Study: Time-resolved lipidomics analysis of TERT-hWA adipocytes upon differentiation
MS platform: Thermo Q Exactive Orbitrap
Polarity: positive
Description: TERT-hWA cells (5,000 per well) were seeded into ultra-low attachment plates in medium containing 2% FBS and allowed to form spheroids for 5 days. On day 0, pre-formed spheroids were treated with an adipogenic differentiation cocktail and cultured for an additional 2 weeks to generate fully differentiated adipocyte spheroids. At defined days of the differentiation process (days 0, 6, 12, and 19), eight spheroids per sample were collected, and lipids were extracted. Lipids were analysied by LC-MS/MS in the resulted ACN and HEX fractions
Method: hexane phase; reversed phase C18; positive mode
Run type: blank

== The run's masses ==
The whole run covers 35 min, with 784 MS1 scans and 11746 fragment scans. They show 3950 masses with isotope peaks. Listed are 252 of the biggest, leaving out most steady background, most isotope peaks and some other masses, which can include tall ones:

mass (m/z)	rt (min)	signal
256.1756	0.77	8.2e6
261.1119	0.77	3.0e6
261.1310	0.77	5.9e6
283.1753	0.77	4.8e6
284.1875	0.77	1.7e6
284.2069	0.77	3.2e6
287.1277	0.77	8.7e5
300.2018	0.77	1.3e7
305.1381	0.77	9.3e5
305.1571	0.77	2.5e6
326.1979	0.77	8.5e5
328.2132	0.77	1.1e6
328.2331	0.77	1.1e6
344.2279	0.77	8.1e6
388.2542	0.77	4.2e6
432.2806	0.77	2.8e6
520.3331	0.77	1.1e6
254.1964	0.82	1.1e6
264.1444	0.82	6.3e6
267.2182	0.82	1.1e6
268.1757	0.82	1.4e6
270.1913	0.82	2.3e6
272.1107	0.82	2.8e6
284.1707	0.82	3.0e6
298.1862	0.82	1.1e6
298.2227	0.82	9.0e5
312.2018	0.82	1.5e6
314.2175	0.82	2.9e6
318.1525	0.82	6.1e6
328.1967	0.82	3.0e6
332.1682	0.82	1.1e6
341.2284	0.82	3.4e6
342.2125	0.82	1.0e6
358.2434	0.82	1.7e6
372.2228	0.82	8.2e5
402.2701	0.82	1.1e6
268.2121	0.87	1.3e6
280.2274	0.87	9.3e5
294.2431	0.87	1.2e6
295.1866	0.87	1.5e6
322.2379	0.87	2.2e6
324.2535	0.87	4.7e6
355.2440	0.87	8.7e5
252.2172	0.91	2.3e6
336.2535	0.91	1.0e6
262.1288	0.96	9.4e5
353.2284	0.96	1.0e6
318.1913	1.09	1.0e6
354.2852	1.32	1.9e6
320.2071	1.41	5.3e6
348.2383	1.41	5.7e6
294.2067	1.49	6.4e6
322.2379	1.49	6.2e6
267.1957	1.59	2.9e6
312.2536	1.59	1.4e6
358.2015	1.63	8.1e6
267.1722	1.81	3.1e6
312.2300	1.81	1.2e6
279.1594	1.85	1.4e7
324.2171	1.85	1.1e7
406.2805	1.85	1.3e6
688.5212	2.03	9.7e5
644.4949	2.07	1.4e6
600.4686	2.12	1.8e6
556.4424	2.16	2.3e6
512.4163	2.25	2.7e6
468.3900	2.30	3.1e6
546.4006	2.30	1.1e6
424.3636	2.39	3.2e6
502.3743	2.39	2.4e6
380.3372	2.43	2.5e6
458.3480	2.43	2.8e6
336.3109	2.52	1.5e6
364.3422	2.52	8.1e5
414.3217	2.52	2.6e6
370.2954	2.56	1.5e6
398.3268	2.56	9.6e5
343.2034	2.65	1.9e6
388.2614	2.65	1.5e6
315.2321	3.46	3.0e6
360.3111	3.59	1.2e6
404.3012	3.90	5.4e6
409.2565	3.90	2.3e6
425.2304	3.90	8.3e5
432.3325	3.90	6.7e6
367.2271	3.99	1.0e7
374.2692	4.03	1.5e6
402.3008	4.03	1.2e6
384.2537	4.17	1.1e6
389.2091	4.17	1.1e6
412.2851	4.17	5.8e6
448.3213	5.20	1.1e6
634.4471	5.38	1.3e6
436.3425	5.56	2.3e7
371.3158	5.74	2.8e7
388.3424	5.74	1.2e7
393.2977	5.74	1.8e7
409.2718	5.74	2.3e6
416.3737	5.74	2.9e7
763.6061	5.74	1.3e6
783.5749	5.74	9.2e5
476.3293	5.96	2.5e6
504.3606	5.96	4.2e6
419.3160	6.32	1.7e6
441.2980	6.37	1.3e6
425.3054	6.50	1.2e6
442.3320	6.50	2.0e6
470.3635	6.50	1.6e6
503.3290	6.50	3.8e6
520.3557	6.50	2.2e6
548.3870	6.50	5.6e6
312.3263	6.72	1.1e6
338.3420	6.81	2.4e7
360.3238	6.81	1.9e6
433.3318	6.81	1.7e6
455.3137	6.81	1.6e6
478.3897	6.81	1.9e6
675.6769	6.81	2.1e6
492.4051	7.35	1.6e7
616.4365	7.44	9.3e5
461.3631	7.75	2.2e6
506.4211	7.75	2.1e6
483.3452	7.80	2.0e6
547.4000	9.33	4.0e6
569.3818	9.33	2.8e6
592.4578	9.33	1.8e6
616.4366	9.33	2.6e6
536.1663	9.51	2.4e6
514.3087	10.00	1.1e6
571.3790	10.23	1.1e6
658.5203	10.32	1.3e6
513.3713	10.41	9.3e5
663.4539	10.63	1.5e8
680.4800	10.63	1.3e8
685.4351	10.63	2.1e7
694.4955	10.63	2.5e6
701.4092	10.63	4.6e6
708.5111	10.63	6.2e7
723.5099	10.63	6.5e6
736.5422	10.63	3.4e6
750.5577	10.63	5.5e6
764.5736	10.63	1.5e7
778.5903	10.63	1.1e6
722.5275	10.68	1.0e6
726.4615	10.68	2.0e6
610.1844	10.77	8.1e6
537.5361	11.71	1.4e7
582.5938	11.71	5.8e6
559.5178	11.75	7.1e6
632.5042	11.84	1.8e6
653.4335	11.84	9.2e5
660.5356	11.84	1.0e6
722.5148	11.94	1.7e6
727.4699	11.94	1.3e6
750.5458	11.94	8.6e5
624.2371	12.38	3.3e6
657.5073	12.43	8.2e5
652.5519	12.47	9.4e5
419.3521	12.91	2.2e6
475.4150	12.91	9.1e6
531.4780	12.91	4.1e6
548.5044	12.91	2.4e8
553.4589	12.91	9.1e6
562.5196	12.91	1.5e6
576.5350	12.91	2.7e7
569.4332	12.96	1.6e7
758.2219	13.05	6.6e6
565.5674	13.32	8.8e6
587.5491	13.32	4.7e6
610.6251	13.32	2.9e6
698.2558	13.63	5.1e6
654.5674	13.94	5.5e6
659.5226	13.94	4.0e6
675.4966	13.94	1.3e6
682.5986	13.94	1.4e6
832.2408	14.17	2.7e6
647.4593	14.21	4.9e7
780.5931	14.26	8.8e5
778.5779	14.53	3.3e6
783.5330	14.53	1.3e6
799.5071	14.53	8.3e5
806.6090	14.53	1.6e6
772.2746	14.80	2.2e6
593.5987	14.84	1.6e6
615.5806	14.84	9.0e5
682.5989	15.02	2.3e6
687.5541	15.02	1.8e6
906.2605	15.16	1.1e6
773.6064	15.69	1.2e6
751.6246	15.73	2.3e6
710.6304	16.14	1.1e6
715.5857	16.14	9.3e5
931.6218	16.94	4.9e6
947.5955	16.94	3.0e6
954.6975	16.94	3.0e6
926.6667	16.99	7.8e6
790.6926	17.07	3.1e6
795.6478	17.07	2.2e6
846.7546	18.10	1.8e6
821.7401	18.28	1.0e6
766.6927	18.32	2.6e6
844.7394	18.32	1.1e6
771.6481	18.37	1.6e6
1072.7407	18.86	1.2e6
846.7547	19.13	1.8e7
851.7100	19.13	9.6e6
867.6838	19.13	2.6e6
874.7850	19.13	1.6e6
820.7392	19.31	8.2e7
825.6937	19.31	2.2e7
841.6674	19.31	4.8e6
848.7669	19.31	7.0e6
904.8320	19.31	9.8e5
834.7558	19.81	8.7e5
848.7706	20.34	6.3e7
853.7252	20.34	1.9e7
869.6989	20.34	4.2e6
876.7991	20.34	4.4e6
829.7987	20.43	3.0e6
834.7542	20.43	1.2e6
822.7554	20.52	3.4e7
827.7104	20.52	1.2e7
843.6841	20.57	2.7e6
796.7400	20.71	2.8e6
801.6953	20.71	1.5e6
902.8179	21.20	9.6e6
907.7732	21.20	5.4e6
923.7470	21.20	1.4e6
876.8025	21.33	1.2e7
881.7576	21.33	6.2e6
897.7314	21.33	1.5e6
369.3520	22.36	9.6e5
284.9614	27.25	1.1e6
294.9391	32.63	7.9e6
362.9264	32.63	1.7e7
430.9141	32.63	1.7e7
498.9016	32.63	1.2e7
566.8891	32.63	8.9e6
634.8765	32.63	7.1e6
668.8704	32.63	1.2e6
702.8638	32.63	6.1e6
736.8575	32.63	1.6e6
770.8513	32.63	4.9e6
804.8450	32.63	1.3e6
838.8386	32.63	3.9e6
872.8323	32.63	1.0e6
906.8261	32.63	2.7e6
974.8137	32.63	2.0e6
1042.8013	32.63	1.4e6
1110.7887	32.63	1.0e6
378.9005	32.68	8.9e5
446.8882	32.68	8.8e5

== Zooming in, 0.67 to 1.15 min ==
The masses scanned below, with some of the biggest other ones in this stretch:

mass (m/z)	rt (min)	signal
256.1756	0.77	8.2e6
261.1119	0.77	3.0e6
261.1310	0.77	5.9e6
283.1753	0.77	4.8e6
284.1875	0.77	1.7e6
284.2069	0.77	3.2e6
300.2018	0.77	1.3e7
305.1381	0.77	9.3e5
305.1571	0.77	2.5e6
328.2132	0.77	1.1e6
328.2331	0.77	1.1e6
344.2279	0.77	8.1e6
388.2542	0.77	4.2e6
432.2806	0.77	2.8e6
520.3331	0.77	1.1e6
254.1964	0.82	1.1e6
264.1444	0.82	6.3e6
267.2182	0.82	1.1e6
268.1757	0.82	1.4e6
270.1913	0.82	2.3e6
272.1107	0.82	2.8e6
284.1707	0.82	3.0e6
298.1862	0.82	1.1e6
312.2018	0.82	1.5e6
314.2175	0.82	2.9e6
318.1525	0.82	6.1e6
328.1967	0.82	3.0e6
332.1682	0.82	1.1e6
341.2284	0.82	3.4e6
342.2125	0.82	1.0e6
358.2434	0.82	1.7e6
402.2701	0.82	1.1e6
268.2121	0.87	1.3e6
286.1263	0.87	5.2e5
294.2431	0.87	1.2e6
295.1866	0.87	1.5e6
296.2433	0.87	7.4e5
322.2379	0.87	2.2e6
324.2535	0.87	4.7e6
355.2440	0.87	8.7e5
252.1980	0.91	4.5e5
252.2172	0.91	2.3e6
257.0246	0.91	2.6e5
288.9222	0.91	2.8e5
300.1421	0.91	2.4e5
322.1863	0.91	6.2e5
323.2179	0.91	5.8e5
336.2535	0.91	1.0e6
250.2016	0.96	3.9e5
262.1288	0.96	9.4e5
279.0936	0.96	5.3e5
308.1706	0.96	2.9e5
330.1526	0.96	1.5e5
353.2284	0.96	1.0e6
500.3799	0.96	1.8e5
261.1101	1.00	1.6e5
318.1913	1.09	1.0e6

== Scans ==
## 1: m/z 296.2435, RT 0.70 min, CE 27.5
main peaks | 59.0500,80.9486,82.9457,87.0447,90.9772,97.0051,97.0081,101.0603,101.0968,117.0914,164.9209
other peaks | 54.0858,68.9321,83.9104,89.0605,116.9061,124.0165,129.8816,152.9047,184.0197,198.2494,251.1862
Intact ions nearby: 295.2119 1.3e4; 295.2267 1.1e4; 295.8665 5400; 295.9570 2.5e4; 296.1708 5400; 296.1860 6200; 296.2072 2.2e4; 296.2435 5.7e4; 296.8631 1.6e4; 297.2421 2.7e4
Best ion formula, uncertain: C14H34NO5+. This spectrum alone may not be enough to confirm it. Much of the strong signal is not assigned to this ion. The spectrum may be mixed.

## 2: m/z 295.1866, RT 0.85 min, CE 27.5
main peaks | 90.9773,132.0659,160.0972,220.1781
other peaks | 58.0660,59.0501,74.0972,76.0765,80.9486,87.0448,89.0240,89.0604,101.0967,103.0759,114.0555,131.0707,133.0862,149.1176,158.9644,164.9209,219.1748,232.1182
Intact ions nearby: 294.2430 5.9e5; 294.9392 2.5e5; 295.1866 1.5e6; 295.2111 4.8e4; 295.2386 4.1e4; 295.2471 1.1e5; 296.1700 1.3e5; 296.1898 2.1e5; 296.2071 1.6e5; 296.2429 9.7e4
Best ion formula, uncertain: C12H27N2O6+. This ion alone may not settle the call. Confidence 0.74.

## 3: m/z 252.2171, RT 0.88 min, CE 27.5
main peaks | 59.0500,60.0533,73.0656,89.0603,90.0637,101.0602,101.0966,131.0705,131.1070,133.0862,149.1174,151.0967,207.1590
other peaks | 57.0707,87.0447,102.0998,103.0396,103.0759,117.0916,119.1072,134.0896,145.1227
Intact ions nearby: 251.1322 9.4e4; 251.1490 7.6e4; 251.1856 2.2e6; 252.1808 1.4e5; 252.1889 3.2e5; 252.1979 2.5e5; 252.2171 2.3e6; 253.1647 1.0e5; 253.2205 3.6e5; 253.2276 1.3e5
Likely formula C12H26O4 ([M+NH4]+, ion C12H30NO4+). Confidence 0.78. Likely class: Organooxygen compounds.

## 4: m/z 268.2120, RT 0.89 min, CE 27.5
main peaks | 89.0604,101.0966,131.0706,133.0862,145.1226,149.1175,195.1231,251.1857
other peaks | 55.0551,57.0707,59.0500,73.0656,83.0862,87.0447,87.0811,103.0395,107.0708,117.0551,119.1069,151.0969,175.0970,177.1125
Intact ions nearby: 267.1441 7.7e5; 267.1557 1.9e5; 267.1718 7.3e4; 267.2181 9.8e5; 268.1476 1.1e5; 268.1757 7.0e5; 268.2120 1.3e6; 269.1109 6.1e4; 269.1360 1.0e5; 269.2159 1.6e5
[M+NH4]+ of C12H26O5, probably Tetraethyleneglycol monobutyl ether, CCCCOCCOCCOCCOCCO. Confidence 0.88. Likely class: Organooxygen compounds.
Candidates for C12H26O5 [M+NH4]+, with the chance of each:
- Tetraethyleneglycol monobutyl ether, CCCCOCCOCCOCCOCCO, p=88%
- something else, p=12%

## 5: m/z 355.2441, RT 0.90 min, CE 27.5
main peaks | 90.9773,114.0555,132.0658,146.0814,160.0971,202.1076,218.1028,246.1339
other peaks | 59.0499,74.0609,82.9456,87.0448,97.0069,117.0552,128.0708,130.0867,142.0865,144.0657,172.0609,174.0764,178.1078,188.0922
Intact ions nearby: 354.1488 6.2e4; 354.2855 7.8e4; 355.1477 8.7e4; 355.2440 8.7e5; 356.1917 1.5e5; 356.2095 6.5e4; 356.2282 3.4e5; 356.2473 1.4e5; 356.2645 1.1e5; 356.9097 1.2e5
Best ion formula, uncertain: C15H35N2O7+. This ion alone may not settle the call. Confidence 0.72.

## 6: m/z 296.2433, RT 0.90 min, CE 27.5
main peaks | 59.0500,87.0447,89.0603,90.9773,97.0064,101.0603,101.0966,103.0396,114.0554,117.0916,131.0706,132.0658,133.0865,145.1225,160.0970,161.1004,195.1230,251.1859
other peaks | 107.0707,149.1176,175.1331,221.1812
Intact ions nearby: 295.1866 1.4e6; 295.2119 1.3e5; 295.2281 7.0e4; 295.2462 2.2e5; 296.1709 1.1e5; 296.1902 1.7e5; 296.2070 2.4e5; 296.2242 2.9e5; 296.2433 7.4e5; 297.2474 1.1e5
Best ion formula, uncertain: C14H34NO5+. This spectrum alone may not be enough to confirm it. Confidence 0.70. The spectrum may be mixed.

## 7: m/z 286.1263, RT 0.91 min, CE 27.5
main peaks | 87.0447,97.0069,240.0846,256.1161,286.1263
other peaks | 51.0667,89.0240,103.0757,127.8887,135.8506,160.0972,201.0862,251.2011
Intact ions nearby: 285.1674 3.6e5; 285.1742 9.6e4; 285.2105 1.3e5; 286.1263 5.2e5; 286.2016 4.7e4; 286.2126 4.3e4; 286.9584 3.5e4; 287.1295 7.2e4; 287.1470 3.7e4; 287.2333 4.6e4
Best ion formula, uncertain: C11H21NNaO6+. This ion alone may not settle the call. Confidence 0.85.

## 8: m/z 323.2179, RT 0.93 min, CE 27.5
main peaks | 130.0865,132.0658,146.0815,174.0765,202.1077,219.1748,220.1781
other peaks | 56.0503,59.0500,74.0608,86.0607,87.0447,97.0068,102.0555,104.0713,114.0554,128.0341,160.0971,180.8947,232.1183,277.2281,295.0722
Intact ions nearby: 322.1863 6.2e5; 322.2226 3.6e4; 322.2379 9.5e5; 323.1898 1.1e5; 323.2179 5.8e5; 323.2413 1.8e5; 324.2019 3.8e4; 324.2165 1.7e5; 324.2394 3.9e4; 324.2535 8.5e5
Best ion formula, uncertain: C14H31N2O6+. This ion alone may not settle the call. Confidence 0.63.

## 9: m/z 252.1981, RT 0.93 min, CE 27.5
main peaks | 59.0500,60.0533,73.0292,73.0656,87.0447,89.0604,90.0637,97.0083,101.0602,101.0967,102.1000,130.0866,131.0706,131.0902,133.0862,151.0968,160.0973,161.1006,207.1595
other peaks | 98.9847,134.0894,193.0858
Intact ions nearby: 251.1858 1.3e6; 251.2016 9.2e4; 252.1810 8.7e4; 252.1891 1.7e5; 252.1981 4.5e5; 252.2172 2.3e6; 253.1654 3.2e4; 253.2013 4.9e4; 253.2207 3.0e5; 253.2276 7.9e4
Assigned product ions: 101.0602 C5H9O2+, 73.0656 C4H9O+, 59.0500 C3H7O+. Best ion formula, uncertain: C15H26NO2+. Confidence 0.65. The spectrum may be mixed.

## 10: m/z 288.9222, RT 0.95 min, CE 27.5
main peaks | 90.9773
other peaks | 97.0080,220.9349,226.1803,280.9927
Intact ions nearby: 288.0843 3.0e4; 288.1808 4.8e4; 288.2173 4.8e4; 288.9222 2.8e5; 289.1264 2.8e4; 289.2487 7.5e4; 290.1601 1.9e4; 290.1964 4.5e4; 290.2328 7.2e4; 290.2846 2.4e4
Likely inorganic or metal-containing ion. This scan alone may not settle the call. Confidence 0.78.

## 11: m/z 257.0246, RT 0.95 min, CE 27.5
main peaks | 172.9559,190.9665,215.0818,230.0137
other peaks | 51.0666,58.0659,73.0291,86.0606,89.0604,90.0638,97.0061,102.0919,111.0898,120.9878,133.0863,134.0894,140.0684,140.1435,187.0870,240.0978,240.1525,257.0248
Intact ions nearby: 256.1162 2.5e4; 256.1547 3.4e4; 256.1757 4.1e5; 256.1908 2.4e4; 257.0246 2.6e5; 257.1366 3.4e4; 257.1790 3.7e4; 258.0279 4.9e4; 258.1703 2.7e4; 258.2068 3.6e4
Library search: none. Formula: undetermined. Losses from the precursor: HCN to 230.0137.

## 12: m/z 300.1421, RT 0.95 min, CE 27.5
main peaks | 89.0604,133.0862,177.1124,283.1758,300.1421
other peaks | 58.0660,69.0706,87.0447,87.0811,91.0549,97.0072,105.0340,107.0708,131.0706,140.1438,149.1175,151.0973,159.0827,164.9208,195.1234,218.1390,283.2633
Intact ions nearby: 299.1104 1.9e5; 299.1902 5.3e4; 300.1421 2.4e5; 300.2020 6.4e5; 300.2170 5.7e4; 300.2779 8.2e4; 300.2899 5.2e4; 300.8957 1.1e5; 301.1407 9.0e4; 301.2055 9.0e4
Best ion formula, uncertain: C12H23NNaO6+. This ion alone may not settle the call. Confidence 0.76. The spectrum may be mixed.

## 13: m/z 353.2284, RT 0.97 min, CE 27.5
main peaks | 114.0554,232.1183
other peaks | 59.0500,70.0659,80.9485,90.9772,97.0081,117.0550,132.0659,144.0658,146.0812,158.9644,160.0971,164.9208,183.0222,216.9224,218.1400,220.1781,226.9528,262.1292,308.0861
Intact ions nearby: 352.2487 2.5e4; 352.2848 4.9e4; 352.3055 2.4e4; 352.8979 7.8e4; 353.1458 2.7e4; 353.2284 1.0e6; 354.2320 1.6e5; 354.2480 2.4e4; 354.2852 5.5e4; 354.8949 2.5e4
Best ion formula, uncertain: C15H33N2O7+. This ion alone may not settle the call. Much of the strong signal is not assigned to this ion.

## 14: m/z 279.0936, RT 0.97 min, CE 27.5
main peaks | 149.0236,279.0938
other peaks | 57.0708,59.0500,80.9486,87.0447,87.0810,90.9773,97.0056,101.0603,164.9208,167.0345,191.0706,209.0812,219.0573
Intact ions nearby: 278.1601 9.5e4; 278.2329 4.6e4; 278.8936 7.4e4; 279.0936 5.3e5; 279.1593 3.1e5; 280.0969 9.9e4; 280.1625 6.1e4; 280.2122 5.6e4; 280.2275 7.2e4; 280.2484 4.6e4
Best ion formula, uncertain: C18H16OP+.

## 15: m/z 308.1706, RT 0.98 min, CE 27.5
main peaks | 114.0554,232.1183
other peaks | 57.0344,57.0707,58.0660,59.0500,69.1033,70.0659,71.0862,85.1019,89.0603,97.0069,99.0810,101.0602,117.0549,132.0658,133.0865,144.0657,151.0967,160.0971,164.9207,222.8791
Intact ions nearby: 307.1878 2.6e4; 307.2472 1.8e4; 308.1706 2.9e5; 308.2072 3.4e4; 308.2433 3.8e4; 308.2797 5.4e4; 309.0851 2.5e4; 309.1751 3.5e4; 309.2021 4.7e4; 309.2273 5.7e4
Fragment formulas: 232.1183 C10H18NO5+, 160.0971 C7H14NO3+, 132.0658 C5H10NO3+, 114.0554 C5H8NO2+. Likely formula C13H25NO7 ([M+H]+, ion C13H26NO7+). Confidence 0.79.

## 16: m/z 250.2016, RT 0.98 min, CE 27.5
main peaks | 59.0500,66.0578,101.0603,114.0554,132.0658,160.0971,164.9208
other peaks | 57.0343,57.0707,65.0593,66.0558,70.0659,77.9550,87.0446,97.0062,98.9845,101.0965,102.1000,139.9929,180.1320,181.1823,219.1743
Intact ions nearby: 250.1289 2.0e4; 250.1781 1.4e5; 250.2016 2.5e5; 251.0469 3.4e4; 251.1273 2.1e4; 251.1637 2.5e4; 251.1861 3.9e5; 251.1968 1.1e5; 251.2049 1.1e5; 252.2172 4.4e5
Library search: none. Formula: undetermined. Small ions: 101.0965 C6H13O+.

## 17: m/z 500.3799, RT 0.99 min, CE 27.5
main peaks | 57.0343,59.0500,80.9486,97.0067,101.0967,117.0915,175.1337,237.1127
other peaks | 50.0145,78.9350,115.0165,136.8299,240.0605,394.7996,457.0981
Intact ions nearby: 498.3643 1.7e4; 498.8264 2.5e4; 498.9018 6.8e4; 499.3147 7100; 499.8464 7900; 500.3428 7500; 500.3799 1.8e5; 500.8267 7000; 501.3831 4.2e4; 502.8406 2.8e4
Assigned product ions: 237.1127 C13H17O4+, 175.1337 C9H19O3+, 117.0915 C6H13O2+, 101.0967 C6H13O+, 59.0500 C3H7O+, 57.0343 C3H5O+. [M+NH4]+ of C24H50O9, probably PPG (8), CC(O)COC(C)COC(C)COC(C)COC(C)COC(C)COC(C)COC(C)CO. Confidence 0.85. Likely class: Organooxygen compounds.
Candidates for C24H50O9 [M+NH4]+, with the chance of each:
- PPG (8), CC(O)COC(C)COC(C)COC(C)COC(C)COC(C)COC(C)COC(C)CO, p=85%
- something else, p=15%

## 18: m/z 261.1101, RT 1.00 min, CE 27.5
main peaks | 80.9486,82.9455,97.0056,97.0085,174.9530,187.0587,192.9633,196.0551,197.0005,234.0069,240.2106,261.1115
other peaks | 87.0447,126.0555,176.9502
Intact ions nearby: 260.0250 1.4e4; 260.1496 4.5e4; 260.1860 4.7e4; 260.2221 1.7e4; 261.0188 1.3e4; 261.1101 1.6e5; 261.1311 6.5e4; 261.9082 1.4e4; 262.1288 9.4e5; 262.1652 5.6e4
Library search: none. Formula: undetermined. Small ions: 126.0555 C6H8NO2+, 87.0447 C4H7O2+.

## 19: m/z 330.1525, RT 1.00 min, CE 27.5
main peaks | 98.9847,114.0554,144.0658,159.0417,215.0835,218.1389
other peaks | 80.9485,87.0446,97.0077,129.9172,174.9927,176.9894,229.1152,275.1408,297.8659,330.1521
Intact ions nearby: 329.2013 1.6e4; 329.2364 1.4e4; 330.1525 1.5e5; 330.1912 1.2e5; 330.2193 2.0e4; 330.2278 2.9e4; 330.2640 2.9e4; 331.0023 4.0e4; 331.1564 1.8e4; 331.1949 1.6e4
Elutes with scan 15, and together they fit one molecule, C13H25NO7, as [M+H]+ there and [M+Na]+ here. So this ion is probably C13H25NNaO7+.

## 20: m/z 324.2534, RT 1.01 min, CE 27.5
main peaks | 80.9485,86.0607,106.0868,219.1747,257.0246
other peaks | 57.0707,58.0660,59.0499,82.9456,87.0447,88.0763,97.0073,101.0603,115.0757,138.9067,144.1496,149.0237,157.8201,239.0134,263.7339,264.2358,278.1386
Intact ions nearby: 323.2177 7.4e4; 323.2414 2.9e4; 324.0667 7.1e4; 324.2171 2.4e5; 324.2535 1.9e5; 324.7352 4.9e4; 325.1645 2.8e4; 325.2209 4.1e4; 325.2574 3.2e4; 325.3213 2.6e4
Likely formula C19H33NO3 ([M+H]+, ion C19H34NO3+). Confidence 0.84. Likely class: Benzene and substituted derivatives. The spectrum may be mixed.
Candidates for C19H33NO3 [M+H]+, with the chance of each:
- 4-[[bis(2-hydroxyethyl)amino]methyl]-2,6-ditert-butylphenol, CC(C)(C)c1cc(CN(CCO)CCO)cc(C(C)(C)C)c1O, p=48%
- 2-[[bis(2-hydroxyethyl)amino]methyl]-4,6-ditert-butylphenol, CC(C)(C)c1cc(CN(CCO)CCO)c(O)c(C(C)(C)C)c1, p=5%
- something else, p=47%

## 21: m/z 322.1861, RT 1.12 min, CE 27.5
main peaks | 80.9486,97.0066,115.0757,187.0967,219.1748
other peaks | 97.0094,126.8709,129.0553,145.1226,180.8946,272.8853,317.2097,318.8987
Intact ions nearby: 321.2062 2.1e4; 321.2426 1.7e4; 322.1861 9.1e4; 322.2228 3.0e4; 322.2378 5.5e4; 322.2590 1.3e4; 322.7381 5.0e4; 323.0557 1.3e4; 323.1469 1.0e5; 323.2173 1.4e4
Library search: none. Formula: undetermined. Small ions: 145.1226 C8H17O2+, 129.0553 C6H9O3+, 115.0757 C6H11O2+. The spectrum may be mixed.

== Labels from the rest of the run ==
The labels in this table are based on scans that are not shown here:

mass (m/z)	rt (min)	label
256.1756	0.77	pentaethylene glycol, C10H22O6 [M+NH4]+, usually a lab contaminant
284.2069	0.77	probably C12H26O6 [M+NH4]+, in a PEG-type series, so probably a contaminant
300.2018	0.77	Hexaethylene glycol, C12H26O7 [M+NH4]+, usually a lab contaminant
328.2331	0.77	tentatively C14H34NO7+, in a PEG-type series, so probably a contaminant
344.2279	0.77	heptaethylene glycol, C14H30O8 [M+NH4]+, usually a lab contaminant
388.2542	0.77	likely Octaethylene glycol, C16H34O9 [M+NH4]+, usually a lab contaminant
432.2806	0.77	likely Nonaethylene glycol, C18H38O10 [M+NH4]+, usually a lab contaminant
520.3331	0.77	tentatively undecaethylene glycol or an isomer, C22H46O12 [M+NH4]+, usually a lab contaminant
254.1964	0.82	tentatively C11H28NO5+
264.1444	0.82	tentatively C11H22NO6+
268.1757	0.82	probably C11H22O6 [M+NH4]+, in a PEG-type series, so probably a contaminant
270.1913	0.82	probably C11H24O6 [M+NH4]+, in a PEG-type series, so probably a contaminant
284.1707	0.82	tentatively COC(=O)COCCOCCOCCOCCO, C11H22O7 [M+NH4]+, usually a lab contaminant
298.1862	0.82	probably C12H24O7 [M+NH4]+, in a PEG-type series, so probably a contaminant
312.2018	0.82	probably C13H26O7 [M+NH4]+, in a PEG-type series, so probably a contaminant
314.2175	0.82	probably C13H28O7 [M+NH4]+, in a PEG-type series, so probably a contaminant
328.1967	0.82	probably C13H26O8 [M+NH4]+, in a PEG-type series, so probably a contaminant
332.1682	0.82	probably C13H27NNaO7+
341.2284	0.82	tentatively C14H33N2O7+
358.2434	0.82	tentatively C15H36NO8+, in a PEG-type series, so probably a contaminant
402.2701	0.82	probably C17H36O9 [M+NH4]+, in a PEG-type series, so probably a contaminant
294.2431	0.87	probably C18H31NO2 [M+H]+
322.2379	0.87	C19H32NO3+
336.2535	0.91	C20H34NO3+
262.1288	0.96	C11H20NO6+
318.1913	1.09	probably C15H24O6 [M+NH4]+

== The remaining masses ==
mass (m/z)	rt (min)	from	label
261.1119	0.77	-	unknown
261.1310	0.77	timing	probably [M+Na]+ of the molecule that gives 256.1756 (pentaethylene glycol), usually a lab contaminant
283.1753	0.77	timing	probably [M+H]+ of the molecule that gives 300.2018 (Hexaethylene glycol), usually a lab contaminant
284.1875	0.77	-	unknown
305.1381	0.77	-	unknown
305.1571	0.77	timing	probably [M+Na]+ of the molecule that gives 300.2018 (Hexaethylene glycol), usually a lab contaminant
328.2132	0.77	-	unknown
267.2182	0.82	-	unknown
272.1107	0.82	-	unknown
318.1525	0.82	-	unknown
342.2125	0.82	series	likely a PEG-type polymer or detergent, one of a series with steps of C2H4O
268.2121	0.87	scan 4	likely Tetraethyleneglycol monobutyl ether, C12H26O5 [M+NH4]+, usually a lab contaminant
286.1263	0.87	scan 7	tentatively C11H21NNaO6+
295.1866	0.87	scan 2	tentatively C12H27N2O6+
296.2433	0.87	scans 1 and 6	tentatively C14H34NO5+ (the spectrum may be mixed)
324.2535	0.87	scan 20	probably C19H33NO3 [M+H]+ (the spectrum may be mixed)
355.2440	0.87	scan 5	tentatively C15H35N2O7+
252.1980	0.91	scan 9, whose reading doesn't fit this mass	unknown
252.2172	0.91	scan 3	probably C12H26O4 [M+NH4]+
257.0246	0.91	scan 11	unknown
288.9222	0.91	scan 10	probably an inorganic or metal-containing ion
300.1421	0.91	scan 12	tentatively C12H23NNaO6+ (the spectrum may be mixed)
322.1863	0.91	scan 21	unknown
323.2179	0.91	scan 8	tentatively C14H31N2O6+
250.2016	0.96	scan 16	unknown
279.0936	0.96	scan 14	tentatively C18H16OP+
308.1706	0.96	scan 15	probably C13H25NO7 [M+H]+
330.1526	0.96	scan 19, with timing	probably [M+Na]+ of the molecule that gives 308.1706 (C13H25NO7)
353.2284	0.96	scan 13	tentatively C15H33N2O7+ (the spectrum may be mixed)
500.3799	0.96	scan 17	likely PPG (8), C24H50O9 [M+NH4]+, usually a lab contaminant
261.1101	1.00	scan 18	unknown

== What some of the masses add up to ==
- At 0.77 min, 3 masses probably come from one molecule, Hexaethylene glycol (C12H26O7), usually a lab contaminant: 300.2018 [M+NH4]+, 283.1753 [M+H]+ and 305.1571 [M+Na]+.
- At 0.77 min, 2 masses probably come from one molecule, pentaethylene glycol (C10H22O6), usually a lab contaminant: 256.1756 [M+NH4]+ and 261.1310 [M+Na]+.
- At 0.96 min, 2 masses probably come from one molecule, C13H25NO7: 308.1706 [M+H]+ and 330.1526 [M+Na]+.